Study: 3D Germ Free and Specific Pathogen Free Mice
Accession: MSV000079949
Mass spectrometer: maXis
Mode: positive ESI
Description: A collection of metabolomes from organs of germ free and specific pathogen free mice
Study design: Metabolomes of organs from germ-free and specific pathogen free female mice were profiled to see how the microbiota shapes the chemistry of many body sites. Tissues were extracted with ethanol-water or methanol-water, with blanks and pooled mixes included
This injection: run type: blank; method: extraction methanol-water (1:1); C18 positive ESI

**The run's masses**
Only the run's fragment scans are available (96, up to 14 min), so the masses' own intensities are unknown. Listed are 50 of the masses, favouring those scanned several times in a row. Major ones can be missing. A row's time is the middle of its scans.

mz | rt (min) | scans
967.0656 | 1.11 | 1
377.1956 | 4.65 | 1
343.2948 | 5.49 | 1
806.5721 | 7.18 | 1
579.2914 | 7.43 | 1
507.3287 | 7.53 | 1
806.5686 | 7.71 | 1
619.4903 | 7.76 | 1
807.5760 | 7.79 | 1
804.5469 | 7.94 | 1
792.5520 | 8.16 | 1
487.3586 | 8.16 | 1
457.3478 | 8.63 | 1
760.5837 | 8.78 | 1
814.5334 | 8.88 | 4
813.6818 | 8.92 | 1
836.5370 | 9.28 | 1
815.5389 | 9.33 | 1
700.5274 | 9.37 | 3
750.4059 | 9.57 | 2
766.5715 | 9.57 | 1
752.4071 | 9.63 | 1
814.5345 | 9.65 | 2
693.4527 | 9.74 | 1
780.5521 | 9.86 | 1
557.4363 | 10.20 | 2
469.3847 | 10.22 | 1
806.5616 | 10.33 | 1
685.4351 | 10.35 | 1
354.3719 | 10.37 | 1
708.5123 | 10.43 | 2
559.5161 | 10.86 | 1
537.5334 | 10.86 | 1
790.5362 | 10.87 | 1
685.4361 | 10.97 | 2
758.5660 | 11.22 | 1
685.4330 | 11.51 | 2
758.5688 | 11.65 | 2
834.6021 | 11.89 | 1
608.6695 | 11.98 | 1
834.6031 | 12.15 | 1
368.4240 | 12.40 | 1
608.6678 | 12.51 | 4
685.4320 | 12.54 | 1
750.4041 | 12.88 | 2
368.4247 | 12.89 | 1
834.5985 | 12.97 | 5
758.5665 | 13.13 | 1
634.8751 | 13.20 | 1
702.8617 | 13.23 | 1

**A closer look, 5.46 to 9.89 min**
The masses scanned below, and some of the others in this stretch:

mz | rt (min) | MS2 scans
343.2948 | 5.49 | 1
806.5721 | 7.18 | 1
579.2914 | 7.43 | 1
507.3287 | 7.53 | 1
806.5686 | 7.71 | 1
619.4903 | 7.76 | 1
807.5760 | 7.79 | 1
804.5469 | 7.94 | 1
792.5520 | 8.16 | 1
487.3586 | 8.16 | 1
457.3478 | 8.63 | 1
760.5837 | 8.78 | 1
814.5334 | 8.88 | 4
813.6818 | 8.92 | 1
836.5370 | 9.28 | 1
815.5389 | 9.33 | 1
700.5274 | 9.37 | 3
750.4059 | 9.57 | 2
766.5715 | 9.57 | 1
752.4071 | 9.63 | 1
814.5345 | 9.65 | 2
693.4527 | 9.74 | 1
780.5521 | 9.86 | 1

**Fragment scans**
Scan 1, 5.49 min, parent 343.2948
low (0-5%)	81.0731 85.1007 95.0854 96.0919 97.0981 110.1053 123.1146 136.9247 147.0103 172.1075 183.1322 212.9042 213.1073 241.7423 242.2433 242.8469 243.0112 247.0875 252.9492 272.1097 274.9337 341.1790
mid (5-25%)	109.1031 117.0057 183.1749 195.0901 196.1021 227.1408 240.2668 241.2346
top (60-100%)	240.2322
Composition C19H39N2O3+; not identified further. (p = 1.00). Class: Carboxylic acids and derivatives.
Peaks:
  85.1007 = C6H13+
  95.0854 = C7H11+
  183.1749 = C12H23O+ (loss of C7H16N2O2)
  240.2322 = C15H30NO+ (loss of C4H9NO2)

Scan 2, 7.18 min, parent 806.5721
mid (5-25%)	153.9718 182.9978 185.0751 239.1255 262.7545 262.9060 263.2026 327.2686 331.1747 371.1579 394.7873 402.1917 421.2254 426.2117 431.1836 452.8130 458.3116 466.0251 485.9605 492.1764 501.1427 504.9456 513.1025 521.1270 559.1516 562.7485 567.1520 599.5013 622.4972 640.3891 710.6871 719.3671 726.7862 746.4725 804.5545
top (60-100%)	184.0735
phosphatidylcholine; PC 38:6; C46H80NO8P; [M+H]+.
Peaks:
  327.2686 = C23H35O+
  599.5013 = C39H67O4+

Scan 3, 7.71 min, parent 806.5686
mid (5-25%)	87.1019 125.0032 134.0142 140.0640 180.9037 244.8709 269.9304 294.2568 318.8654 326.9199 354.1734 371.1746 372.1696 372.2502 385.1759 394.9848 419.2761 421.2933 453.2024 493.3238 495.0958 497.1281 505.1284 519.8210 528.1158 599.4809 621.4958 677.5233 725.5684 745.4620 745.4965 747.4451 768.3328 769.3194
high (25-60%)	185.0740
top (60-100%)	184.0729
[M+H]+ of PC 38:6, C46H80NO8P (rule-based lipid annotation).
Peaks:
  372.2502 = C16H39NO6P+
  385.1759 = C19H30O6P+
  421.2933 = C25H41O5+
  453.2024 = C23H34O7P+
  599.4809 = C35H68O5P+

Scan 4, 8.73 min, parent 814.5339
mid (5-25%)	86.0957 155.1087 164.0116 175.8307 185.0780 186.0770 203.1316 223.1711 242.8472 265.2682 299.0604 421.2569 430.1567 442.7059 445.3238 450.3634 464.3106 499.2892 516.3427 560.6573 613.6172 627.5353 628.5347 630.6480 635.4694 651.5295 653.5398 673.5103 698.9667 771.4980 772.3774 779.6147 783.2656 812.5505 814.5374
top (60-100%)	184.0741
Ion formula probably C45H78NNaO8P+. (p = 0.81). Class: Glycerophospholipids. Another ion of the same compound would help confirm this.
Peaks:
  86.0957 = C5H12N+
  203.1316 = C13H17NO+•
  771.4980 = C43H73NaO8P+ (loss of C2H5N)
  814.5374 = C45H78NNaO8P+ precursor

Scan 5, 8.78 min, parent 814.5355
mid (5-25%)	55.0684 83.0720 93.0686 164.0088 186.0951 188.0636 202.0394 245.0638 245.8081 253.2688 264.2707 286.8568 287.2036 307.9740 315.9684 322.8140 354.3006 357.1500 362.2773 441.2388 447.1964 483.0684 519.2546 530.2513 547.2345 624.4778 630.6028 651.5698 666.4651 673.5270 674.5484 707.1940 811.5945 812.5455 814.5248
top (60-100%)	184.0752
A weak lead: PE 42:9, C47H76NO8P, [M+H]+.

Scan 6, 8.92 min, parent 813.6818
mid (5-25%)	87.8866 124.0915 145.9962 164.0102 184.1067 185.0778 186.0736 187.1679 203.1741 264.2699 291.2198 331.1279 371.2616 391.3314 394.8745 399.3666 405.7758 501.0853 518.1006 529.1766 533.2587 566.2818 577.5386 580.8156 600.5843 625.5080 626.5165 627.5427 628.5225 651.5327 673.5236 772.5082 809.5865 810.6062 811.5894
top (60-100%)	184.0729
Lipid: SM 42:2;O2 (C47H93N2O6P, [M+H]+). Only the total of carbons and double bonds is known.
Peaks:
  164.0102 = C4H7NO4P+
  264.2699 = C18H34N+
  625.5080 = C36H70N2O4P+ (loss of C11H24O2)

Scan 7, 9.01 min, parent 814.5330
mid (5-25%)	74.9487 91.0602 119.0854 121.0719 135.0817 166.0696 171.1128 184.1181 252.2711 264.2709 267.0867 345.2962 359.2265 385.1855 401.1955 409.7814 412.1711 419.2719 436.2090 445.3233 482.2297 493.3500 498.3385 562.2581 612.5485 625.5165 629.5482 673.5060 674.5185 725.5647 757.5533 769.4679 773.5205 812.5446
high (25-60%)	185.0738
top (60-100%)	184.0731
Ion formula probably C45H78NNaO8P+. Another ion of the same compound would help confirm this.

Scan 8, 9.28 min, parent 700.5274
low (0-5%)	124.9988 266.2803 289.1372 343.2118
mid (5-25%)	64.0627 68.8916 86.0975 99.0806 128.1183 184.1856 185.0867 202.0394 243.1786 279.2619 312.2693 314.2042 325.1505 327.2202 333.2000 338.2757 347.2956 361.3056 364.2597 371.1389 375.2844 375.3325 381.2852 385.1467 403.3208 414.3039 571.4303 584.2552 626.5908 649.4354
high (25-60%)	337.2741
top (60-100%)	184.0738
Ion formula probably C39H75NO7P+. (p = 0.81). Class: Glycerophospholipids.
Peaks:
  99.0806 = C6H11O+
  312.2693 = C22H34N+
  337.2741 = C21H37O3+
  347.2956 = C23H39O2+
  364.2597 = C18H39NO4P+
  403.3208 = C26H43O3+
  571.4303 = C36H60O3P+

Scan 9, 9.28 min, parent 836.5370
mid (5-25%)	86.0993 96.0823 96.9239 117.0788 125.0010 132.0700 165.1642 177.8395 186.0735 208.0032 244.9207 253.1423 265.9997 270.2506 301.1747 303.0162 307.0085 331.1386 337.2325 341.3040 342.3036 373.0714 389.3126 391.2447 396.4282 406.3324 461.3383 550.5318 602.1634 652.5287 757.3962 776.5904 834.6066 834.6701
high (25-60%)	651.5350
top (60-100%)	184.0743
A weak lead: PS 40:6, C46H78NO10P, [M+H]+. A better scan would help confirm this. (p = 0.57).
Peaks:
  165.1642 = C12H21+
  253.1423 = C14H21O4+
  341.3040 = C21H41O3+
  406.3324 = C25H44NO3+
  461.3383 = C25H50O5P+

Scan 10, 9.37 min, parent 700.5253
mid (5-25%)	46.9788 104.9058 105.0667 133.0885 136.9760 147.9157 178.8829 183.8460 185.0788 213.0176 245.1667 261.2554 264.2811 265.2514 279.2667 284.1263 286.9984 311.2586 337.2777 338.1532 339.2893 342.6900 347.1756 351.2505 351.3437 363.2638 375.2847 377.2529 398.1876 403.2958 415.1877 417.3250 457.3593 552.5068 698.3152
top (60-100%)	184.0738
Ion formula probably C39H75NO7P+. (p = 0.57). Class: Glycerophospholipids.
Peaks:
  265.2514 = C18H33O+
  279.2667 = C19H35O+
  311.2586 = C19H35O3+
  337.2777 = C24H35N+•
  339.2893 = C21H39O3+
  347.1756 = C20H28O3P+
  363.2638 = C19H40O4P+
  403.2958 = C22H44O4P+

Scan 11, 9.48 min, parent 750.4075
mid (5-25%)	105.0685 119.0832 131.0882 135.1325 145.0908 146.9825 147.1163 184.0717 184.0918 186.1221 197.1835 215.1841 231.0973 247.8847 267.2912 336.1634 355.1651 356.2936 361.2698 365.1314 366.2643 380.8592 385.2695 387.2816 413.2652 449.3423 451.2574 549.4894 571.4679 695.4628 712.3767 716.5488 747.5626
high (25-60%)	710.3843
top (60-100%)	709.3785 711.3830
By mass alone: 147.1163 C11H15+.

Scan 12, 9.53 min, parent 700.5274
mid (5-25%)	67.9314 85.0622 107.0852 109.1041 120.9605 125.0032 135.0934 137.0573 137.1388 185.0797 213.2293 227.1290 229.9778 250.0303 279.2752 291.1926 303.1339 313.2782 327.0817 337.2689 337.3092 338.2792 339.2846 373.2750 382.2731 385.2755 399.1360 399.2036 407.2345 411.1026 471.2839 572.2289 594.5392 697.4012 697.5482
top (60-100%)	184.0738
Ion formula probably C39H75NO7P+. (p = 0.81). Class: Glycerophospholipids.
Peaks:
  107.0852 = C8H11+
  227.1290 = C12H19O4+
  303.1339 = C14H24O5P+
  337.3092 = C22H41O2+
  373.2750 = C24H37O3+
  385.2755 = C25H37O3+

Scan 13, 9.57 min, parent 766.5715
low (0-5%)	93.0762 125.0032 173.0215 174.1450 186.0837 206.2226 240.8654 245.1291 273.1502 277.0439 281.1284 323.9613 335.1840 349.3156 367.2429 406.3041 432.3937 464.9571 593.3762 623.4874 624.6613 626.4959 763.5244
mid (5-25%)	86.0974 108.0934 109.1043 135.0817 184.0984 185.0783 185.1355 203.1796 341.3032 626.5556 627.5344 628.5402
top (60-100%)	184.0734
ether phosphatidylcholine; PC O-36:5; C44H80NO7P; [M+H]+.
Peaks:
  173.0215 = C3H10O6P+
  203.1796 = C15H23+
  245.1291 = C12H22O3P+
  273.1502 = C17H21O3+
  281.1284 = C15H22O3P+
  341.3032 = C21H41O3+
  367.2429 = C28H31+
  627.5344 = C41H71O4+ (loss of C3H10NO3P)
  628.5402 = C37H75NO4P+ (loss of C7H6O3)

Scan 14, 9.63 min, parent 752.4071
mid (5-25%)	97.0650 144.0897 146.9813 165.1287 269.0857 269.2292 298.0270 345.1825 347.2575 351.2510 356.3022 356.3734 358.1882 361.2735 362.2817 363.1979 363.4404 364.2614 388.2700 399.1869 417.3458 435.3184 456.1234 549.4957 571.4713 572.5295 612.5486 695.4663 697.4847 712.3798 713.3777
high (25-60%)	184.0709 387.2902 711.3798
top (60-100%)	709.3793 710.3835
By mass alone: 97.0650 C6H9O+.

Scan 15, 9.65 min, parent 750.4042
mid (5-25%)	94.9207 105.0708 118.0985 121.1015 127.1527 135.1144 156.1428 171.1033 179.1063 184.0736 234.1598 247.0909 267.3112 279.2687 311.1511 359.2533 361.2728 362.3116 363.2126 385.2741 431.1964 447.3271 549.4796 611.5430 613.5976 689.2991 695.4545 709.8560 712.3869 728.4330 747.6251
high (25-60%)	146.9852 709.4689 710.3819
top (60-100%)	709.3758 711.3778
By mass alone: 121.1015 C9H13+, 118.0985 C4H12N3O+, 105.0708 C8H9+.

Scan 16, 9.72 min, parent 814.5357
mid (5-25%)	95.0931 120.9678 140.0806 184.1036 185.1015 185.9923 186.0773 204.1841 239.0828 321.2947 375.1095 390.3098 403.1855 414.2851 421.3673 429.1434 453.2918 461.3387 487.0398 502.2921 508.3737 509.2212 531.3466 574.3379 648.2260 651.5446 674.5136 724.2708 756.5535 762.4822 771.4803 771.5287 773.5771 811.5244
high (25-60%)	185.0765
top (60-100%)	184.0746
Ion formula probably C45H78NNaO8P+. Another ion of the same compound would help confirm this. (p = 0.79).
Peaks:
  120.9678 = C2H2O4P+
  185.9923 = C4H6NNaO4P+
  429.1434 = C21H27NaO6P+
  651.5446 = C40H76O4P+ (loss of C5H2NNaO4)
  771.4803 = C42H71NNaO8P+•
  771.5287 = C44H77NaO7P+ (loss of HNCO)

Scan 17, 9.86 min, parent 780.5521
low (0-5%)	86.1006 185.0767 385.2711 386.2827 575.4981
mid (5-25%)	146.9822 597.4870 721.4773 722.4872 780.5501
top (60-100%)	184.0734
Ion formula probably C42H80NNaO8P+. (p = 0.62). Class: Glycerophospholipids.
Peaks:
  146.9822 = C2H5NaO4P+
  721.4773 = C39H71NaO8P+ (loss of C3H9N)
  780.5501 = C42H80NNaO8P+ precursor

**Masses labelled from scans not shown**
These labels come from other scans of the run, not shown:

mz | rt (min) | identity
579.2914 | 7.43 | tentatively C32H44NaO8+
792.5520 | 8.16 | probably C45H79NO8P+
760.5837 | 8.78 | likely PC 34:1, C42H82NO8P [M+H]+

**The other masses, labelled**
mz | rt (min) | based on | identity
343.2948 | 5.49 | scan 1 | C19H39N2O3+
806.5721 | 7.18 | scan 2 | PC 38:6, C46H80NO8P [M+H]+
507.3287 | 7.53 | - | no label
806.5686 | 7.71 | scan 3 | PC 38:6, C46H80NO8P [M+H]+
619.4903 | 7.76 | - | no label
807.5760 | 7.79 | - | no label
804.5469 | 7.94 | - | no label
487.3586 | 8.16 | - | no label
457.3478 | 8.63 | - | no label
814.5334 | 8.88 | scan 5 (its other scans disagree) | tentatively PE 42:9, C47H76NO8P [M+H]+
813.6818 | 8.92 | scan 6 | SM 42:2;O2, C47H93N2O6P [M+H]+
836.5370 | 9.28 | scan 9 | tentatively PS 40:6, C46H78NO10P [M+H]+
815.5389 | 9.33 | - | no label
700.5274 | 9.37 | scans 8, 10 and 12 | tentatively C39H75NO7P+
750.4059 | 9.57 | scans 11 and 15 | no label
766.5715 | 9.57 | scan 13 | PC O-36:5, C44H80NO7P [M+H]+
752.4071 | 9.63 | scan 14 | no label
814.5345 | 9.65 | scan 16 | tentatively C45H78NNaO8P+
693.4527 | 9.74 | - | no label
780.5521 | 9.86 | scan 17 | tentatively C42H80NNaO8P+